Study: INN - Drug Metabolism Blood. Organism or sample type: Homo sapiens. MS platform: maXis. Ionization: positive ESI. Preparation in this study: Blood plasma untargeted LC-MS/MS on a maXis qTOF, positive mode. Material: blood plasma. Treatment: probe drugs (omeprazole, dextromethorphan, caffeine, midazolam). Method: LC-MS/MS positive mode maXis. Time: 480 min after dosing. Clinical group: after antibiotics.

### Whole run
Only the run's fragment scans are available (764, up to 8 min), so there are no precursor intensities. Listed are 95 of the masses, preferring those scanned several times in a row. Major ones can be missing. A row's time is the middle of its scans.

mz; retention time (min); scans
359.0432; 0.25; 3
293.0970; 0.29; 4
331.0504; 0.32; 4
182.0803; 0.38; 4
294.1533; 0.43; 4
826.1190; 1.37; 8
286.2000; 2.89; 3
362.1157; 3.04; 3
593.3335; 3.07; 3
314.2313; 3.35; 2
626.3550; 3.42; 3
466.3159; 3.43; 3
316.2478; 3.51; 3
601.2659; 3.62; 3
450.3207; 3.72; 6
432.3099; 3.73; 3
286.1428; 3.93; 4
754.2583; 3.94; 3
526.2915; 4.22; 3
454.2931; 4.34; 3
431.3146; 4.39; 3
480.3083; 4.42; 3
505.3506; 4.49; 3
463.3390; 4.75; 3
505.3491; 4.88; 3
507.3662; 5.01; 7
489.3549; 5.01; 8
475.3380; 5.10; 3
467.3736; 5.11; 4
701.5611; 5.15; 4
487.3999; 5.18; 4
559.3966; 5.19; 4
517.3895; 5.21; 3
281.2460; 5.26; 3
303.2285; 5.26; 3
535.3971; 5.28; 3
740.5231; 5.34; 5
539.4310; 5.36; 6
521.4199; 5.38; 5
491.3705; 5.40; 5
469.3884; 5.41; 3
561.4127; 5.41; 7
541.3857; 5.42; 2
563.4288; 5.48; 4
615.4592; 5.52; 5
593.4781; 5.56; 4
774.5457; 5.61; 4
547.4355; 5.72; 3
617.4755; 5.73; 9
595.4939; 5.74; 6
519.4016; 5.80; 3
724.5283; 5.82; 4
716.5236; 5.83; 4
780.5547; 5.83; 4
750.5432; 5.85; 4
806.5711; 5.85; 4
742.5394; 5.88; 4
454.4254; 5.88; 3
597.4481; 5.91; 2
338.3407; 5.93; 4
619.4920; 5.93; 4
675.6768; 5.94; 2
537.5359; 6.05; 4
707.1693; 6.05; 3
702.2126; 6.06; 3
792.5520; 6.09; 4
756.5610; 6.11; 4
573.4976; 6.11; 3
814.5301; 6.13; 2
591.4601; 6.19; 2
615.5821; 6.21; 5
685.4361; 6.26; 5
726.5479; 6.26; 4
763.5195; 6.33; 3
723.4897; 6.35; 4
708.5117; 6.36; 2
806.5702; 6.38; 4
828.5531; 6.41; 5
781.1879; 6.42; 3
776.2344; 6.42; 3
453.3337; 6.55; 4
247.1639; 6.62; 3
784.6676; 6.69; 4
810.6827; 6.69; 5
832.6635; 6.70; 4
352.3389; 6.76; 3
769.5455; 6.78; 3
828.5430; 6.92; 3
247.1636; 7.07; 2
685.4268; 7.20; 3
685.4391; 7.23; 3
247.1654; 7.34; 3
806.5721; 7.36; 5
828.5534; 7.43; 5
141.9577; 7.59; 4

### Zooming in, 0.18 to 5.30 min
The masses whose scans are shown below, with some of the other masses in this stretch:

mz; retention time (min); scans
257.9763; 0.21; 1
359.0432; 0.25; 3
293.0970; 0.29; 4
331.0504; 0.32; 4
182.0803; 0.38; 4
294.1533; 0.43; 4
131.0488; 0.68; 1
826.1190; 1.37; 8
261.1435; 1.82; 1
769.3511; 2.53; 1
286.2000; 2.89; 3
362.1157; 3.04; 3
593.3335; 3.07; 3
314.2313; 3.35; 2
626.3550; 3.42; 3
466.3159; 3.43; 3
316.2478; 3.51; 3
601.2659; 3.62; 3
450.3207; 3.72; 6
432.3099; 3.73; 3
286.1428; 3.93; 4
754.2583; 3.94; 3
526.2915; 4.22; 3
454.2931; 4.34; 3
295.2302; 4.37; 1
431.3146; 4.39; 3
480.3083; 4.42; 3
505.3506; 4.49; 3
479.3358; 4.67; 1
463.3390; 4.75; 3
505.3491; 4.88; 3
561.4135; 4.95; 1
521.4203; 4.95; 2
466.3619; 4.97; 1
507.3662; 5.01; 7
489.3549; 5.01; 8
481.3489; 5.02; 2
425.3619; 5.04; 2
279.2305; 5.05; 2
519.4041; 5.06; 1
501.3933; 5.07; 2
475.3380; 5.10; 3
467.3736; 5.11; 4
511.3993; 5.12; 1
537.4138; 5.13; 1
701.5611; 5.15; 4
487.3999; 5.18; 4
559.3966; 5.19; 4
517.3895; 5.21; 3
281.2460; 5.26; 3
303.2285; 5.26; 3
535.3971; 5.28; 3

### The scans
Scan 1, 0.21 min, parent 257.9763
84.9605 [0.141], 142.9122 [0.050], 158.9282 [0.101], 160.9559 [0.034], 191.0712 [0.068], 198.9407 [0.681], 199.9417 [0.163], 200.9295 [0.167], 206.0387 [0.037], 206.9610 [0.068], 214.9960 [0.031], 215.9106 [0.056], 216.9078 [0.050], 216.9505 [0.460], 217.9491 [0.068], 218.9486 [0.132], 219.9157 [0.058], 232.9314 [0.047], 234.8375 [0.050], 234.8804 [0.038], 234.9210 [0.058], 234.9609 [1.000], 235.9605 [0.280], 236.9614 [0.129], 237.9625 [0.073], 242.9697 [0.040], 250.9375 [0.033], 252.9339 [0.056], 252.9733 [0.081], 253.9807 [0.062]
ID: Likely inorganic or metal-containing ion.

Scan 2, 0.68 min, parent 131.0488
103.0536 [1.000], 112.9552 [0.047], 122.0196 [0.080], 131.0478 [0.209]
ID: Likely formula C9H6O ([M+H]+, ion C9H7O+).
Structure candidates, most likely first:
- Cinnamic acid, O=C(O)C=Cc1ccccc1 as [M+H-H2O]+, p=0.11
- 2H-cyclopropa[g][1]benzofuran, C1=c2ccc3c(c21)OCC=3 as [M+H]+, p=0.03
- not listed, p=0.86
Peak formulas, by exact mass:
- 103.0536 = C8H7+ (CO lost)
- 131.0478 = C9H7O+ (precursor)

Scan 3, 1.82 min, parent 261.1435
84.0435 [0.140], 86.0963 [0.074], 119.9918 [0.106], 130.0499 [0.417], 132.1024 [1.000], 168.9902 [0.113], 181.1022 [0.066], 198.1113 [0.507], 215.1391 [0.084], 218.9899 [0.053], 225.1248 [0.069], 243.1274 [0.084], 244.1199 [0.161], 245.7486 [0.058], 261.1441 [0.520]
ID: Tentatively gamma-Glutamylleucine, CC(C)CC(NC(=O)CCC(N)C(=O)O)C(=O)O or a related isomer (C11H20N2O5, [M+H]+).
Peak formulas, by exact mass:
- 84.0435 = C4H6NO+
- 86.0963 = C5H12N+
- 119.9918 = C2H2NO5+
- 130.0499 = C5H8NO3+
- 132.1024 = C6H14NO2+
- 198.1113 = C10H16NO3+ (CH5NO2 lost)
- 215.1391 = C10H19N2O3+ (CH2O2 lost)
- 225.1248 = C11H17N2O3+ (2 H2O lost)
- 244.1199 = C11H18NO5+ (NH3 lost)
- 261.1441 = C11H21N2O5+ (precursor)

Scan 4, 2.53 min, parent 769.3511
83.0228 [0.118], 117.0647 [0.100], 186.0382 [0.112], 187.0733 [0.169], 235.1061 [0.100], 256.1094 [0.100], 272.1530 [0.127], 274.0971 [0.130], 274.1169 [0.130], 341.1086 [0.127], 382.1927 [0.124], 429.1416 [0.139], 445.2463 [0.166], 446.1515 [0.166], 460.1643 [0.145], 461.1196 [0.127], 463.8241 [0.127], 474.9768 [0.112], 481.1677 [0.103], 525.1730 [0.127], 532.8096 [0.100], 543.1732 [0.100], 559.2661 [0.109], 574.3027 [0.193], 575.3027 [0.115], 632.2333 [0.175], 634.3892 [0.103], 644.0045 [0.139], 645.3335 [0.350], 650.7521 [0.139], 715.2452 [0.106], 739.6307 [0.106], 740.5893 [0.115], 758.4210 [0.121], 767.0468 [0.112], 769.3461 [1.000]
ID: Neutral losses: C12H20O10 to 445.2463. Small ions: 83.0228 C3H3N2O+.

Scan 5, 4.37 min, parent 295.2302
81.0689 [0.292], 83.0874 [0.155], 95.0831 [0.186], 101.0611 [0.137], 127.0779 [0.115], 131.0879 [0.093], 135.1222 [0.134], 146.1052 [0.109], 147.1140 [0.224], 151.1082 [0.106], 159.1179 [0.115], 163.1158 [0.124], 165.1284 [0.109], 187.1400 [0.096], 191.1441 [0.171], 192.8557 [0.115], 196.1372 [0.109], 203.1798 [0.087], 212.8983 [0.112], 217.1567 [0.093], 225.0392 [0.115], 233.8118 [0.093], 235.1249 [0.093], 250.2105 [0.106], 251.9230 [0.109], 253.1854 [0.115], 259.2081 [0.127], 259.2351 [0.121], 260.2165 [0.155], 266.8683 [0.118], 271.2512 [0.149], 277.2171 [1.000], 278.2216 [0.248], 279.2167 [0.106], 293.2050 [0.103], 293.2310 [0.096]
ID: Neutral losses: H2O to 277.2171, 2 H2O to 259.2081. Small ions: 101.0611 C5H9O2+. Candidate ion formulas, none certain: C18H31O3+ 0.40.

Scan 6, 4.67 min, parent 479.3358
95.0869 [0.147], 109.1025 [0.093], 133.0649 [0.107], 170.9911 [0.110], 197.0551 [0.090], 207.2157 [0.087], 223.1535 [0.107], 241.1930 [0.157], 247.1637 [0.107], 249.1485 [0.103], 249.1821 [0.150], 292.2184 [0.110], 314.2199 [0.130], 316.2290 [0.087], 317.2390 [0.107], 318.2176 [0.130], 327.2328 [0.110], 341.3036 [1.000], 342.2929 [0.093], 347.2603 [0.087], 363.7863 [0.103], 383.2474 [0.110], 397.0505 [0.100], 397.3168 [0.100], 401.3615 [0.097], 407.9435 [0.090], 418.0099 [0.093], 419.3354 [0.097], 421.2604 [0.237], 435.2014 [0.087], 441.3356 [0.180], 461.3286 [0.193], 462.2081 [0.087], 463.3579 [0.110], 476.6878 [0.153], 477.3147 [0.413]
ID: Small ions: 109.1025 C8H13+, 95.0869 C7H11+.

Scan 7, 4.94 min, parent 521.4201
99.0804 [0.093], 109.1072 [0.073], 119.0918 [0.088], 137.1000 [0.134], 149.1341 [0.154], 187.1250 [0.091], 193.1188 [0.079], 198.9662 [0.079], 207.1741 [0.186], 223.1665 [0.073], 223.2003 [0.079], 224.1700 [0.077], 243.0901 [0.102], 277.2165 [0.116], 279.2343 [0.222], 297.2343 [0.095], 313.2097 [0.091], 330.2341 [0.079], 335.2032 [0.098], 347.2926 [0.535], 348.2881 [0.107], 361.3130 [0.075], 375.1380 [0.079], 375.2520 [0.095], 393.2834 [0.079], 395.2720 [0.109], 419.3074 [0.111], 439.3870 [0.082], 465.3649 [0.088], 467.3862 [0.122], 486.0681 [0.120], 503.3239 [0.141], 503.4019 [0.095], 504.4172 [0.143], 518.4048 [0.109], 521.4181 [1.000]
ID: Best ion formula, uncertain: C32H57O5+. This scan alone may not settle the call.

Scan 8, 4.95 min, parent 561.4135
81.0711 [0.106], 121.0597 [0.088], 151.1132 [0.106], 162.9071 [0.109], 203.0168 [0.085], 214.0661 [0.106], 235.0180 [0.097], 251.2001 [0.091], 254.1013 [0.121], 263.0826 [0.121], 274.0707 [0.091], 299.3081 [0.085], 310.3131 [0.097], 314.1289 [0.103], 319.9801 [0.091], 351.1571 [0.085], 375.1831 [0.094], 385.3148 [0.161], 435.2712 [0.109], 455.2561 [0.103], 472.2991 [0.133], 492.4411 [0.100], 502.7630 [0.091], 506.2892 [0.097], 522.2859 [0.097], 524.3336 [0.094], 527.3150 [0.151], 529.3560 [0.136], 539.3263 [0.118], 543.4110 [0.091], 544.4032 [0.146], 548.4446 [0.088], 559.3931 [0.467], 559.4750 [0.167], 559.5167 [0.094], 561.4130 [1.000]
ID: Small ions: 151.1132 C10H15O+, 81.0711 C6H9+.

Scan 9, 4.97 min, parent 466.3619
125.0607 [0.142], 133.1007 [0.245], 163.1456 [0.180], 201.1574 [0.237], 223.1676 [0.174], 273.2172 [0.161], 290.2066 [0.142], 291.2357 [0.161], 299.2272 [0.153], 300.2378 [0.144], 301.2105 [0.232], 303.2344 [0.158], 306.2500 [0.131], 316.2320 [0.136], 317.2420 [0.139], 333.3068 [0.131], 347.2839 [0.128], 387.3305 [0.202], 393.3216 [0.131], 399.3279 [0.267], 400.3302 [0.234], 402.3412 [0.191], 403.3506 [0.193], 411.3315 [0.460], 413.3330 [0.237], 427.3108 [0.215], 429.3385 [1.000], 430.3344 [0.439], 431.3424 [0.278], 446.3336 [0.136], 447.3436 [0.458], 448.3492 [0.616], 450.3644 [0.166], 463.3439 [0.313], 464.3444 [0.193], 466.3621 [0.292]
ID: Best ion formula, uncertain: C28H49O5+. The selected precursor is its M+1 isotope peak.

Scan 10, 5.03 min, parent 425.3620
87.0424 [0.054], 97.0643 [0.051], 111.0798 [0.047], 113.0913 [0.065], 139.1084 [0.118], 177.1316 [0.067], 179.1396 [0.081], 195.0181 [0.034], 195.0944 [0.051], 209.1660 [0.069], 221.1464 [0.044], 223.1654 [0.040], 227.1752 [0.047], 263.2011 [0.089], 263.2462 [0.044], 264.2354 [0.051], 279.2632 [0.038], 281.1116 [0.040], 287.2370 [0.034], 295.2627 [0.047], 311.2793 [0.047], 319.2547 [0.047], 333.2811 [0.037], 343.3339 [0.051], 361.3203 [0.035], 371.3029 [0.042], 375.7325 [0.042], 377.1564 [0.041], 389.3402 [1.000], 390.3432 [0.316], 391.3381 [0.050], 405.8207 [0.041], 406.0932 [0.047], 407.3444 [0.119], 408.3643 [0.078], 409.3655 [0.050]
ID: Best ion formula, uncertain: C26H49O4+.
Peak formulas, by exact mass:
- 87.0424 = C4H7O2+
- 97.0643 = C6H9O+
- 111.0798 = C7H11O+
- 295.2627 = C19H35O2+
- 343.3339 = C25H43+
- 389.3402 = C26H45O2+ (2 H2O lost)

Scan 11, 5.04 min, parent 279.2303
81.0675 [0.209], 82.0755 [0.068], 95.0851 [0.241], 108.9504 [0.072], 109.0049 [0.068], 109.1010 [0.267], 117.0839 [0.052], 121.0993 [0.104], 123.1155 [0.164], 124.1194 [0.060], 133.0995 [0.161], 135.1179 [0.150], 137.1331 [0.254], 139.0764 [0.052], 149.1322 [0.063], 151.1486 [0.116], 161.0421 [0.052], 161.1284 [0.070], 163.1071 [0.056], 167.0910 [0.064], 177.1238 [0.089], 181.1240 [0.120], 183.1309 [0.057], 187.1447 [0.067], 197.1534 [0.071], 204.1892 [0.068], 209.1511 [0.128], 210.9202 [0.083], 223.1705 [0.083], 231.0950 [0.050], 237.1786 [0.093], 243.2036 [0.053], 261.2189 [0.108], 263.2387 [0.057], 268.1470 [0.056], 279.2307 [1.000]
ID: Best ion formula, uncertain: C18H31O2+.
Peak formulas, by exact mass:
- 95.0851 = C7H11+
- 109.1010 = C8H13+
- 121.0993 = C9H13+
- 123.1155 = C9H15+
- 133.0995 = C10H13+
- 135.1179 = C10H15+
- 137.1331 = C10H17+
- 139.0764 = C8H11O2+
- 149.1322 = C11H17+
- 151.1486 = C11H19+
- 197.1534 = C12H21O2+ (C6H10 lost)
- 209.1511 = C13H21O2+ (C5H10 lost)
- 223.1705 = C14H23O2+ (C4H8 lost)
- 261.2189 = C18H29O+ (H2O lost)
- 279.2307 = C18H31O2+ (precursor)

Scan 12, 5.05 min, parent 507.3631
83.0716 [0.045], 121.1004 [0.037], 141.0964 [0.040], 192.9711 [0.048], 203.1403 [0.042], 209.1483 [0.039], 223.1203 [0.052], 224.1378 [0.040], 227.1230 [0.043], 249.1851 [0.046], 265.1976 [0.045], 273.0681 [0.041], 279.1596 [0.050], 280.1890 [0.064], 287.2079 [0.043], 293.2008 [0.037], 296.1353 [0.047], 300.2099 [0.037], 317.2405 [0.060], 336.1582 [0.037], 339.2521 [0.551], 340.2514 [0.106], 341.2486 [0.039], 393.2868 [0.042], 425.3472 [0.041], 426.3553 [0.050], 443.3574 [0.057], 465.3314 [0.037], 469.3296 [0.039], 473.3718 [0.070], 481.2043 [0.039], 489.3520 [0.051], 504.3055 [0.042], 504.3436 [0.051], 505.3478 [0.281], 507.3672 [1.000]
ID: Best ion formula, uncertain: C28H52NaO6+. This scan alone may not settle the call.
Peak formulas, by exact mass:
- 121.1004 = C9H13+
- 209.1483 = C11H22NaO2+
- 227.1230 = C10H20NaO4+
- 249.1851 = C16H25O2+
- 265.1976 = C13H29O5+
- 317.2405 = C19H34NaO2+
- 489.3520 = C28H50NaO5+ (H2O lost)
- 507.3672 = C28H52NaO6+ (precursor)

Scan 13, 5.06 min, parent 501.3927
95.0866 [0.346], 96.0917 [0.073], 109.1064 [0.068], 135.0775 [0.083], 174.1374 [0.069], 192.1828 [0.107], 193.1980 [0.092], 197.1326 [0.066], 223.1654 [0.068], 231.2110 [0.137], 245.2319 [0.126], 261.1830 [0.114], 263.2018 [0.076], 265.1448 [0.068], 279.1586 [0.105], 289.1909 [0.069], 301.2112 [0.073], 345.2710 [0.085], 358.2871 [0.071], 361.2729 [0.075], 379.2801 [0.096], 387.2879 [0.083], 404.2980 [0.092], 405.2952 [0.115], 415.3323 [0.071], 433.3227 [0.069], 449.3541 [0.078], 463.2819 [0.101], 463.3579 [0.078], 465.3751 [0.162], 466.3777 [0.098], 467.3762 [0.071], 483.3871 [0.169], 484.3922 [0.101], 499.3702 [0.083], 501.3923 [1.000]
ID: Best ion formula, uncertain: C32H53O4+. This scan alone may not settle the call.
Peak formulas, by exact mass:
- 95.0866 = C7H11+
- 197.1326 = C15H17+
- 231.2110 = C17H27+
- 261.1830 = C17H25O2+
- 263.2018 = C17H27O2+
- 265.1448 = C15H21O4+
- 279.1586 = C16H23O4+
- 361.2729 = C23H37O3+
- 379.2801 = C23H39O4+
- 387.2879 = C25H39O3+
- 405.2952 = C25H41O4+ (C7H12 lost)
- 415.3323 = C31H43+
- 465.3751 = C32H49O2+ (2 H2O lost)
- 483.3871 = C32H51O3+ (H2O lost)
- 501.3923 = C32H53O4+ (precursor)

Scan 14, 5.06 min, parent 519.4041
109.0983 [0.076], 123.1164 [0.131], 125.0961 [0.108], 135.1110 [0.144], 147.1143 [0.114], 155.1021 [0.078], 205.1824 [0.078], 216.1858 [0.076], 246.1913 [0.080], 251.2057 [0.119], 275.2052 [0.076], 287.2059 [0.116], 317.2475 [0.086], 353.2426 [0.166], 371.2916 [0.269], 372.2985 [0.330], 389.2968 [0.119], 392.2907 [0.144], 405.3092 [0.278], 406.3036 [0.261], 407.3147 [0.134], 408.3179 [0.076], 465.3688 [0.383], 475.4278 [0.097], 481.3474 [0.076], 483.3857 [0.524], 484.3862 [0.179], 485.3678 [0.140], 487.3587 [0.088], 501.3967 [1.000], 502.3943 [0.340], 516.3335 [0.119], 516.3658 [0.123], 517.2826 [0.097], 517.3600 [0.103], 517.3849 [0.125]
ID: The ion is C32H55O5+. This scan alone may not settle the call.
Peak formulas, by exact mass:
- 123.1164 = C9H15+
- 125.0961 = C8H13O+
- 317.2475 = C21H33O2+
- 371.2916 = C25H39O2+
- 405.3092 = C29H41O+
- 407.3147 = C25H43O4+
- 465.3688 = C32H49O2+ (3 H2O lost)
- 483.3857 = C32H51O3+ (2 H2O lost)
- 501.3967 = C32H53O4+ (H2O lost)

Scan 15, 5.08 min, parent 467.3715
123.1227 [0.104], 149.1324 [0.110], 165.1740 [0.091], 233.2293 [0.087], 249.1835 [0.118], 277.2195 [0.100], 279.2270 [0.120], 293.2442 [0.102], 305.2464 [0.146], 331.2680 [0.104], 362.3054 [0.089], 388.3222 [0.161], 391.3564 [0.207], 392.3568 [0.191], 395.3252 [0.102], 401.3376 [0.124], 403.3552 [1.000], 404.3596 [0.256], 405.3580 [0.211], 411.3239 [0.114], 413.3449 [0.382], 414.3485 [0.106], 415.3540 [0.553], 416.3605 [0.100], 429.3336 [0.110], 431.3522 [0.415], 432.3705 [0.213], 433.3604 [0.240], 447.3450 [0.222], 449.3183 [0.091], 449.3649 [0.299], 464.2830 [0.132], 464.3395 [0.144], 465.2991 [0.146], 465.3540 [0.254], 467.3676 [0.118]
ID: Best ion formula, uncertain: C28H51O5+. This scan alone may not settle the call.

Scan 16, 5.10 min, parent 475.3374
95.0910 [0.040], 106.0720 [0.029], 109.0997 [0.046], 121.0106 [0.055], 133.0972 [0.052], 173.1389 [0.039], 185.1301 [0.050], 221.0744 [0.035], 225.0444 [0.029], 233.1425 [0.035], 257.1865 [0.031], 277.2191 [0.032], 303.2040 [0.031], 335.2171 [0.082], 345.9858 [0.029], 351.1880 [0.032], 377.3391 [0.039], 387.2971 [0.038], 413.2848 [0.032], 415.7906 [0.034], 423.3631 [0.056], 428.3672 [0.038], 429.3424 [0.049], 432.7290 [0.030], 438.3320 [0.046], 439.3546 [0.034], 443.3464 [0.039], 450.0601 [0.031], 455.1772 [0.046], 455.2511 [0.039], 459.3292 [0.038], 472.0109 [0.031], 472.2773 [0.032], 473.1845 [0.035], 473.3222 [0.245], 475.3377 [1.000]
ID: Best ion formula, uncertain: C29H47O5+. This scan alone may not settle the call.

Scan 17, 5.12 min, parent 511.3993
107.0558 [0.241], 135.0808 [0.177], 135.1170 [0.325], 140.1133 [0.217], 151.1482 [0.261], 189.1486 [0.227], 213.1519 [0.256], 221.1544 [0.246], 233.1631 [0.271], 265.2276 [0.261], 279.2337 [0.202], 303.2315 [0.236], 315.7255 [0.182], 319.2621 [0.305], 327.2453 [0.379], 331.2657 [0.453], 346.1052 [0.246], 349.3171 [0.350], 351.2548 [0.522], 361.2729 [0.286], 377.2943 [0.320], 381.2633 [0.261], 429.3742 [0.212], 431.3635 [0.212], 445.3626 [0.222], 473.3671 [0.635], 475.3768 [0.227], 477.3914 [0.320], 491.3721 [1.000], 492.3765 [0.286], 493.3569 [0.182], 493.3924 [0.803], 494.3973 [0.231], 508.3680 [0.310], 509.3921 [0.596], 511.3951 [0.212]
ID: Neutral losses: 2 H2O to 475.3768. Small ions: 151.1482 C11H19+, 135.1170 C10H15+.

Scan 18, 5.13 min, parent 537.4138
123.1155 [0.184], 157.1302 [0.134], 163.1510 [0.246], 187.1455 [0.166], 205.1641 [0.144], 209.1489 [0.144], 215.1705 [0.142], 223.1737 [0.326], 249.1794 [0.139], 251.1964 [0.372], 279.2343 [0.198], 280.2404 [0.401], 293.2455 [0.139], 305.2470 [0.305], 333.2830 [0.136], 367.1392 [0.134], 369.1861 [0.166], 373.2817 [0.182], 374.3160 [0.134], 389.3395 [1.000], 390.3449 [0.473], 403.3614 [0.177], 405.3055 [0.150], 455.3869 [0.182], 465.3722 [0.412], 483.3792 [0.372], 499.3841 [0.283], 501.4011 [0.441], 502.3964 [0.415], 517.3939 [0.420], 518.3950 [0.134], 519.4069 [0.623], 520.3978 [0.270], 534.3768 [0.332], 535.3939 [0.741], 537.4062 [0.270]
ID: Best ion formula, uncertain: C32H57O6+. This scan alone may not settle the call.

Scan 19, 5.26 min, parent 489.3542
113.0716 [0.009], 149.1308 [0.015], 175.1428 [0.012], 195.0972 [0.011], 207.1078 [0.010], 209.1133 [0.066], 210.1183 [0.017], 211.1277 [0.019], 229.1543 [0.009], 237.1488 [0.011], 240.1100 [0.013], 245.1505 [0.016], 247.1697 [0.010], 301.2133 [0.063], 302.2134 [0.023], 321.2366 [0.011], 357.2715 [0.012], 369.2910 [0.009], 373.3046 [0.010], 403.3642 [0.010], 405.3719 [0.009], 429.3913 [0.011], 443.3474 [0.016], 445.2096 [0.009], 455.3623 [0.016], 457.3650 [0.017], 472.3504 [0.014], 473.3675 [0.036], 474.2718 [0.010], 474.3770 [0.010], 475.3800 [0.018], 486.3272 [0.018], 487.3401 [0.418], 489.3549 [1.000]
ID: Best ion formula, uncertain: C30H49O5+. This scan alone may not settle the call.

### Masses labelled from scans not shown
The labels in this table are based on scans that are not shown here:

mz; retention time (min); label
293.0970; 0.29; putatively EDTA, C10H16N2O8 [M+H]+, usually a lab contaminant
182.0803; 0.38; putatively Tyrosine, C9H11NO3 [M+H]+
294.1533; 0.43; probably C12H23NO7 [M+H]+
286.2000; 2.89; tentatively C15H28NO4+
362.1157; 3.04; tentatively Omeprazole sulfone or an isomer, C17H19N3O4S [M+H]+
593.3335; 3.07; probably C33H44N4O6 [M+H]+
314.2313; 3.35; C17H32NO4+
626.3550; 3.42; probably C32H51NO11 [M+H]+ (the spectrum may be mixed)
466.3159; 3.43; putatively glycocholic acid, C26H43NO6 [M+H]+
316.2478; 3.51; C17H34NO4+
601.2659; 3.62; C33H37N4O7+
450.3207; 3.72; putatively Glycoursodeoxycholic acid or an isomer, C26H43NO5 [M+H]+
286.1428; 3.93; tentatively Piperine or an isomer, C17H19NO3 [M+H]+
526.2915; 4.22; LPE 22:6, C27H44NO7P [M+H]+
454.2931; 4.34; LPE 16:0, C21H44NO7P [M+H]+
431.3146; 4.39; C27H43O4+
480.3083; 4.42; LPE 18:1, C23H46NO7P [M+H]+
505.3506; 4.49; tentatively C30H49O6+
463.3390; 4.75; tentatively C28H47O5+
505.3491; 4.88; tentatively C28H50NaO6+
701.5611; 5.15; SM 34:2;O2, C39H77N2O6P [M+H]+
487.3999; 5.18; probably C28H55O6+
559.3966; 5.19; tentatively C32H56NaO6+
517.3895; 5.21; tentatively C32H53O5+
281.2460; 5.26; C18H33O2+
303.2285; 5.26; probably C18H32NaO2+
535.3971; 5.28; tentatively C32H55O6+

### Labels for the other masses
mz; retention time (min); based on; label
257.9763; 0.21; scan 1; probably an inorganic or metal-containing ion
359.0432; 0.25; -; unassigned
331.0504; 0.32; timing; probably [M+K]+ of the molecule that gives 293.0970 (putatively EDTA), usually a lab contaminant
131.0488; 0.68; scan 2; probably C9H6O [M+H]+
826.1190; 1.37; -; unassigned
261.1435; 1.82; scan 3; tentatively gamma-Glutamylleucine or an isomer, C11H20N2O5 [M+H]+
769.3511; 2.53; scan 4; unassigned
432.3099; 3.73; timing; probably [M+H-H2O]+ of the molecule that gives 450.3207 (putatively Glycoursodeoxycholic acid or an isomer)
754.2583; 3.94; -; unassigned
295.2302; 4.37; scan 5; unassigned
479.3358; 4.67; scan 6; unassigned
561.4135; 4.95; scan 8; unassigned
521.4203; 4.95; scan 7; tentatively C32H57O5+
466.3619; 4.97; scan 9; perhaps an isotope peak of C28H49O5+
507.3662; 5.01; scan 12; tentatively C28H52NaO6+
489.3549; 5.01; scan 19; tentatively C30H49O5+
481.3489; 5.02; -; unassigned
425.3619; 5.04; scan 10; tentatively C26H49O4+
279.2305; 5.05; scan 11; tentatively C18H31O2+
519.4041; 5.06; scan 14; probably C32H55O5+
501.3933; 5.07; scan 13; tentatively C32H53O4+
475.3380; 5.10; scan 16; tentatively C29H47O5+
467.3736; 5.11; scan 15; tentatively C28H51O5+
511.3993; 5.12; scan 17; unassigned
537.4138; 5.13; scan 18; tentatively C32H57O6+

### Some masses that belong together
- At 0.29 min, 2 masses probably come from one molecule, putatively EDTA (C10H16N2O8), usually a lab contaminant: 293.0970 [M+H]+ and 331.0504 [M+K]+.
- At 3.72 min, 2 masses probably come from one molecule, putatively Glycoursodeoxycholic acid or an isomer (C26H43NO5): 450.3207 [M+H]+ and 432.3099 [M+H-H2O]+.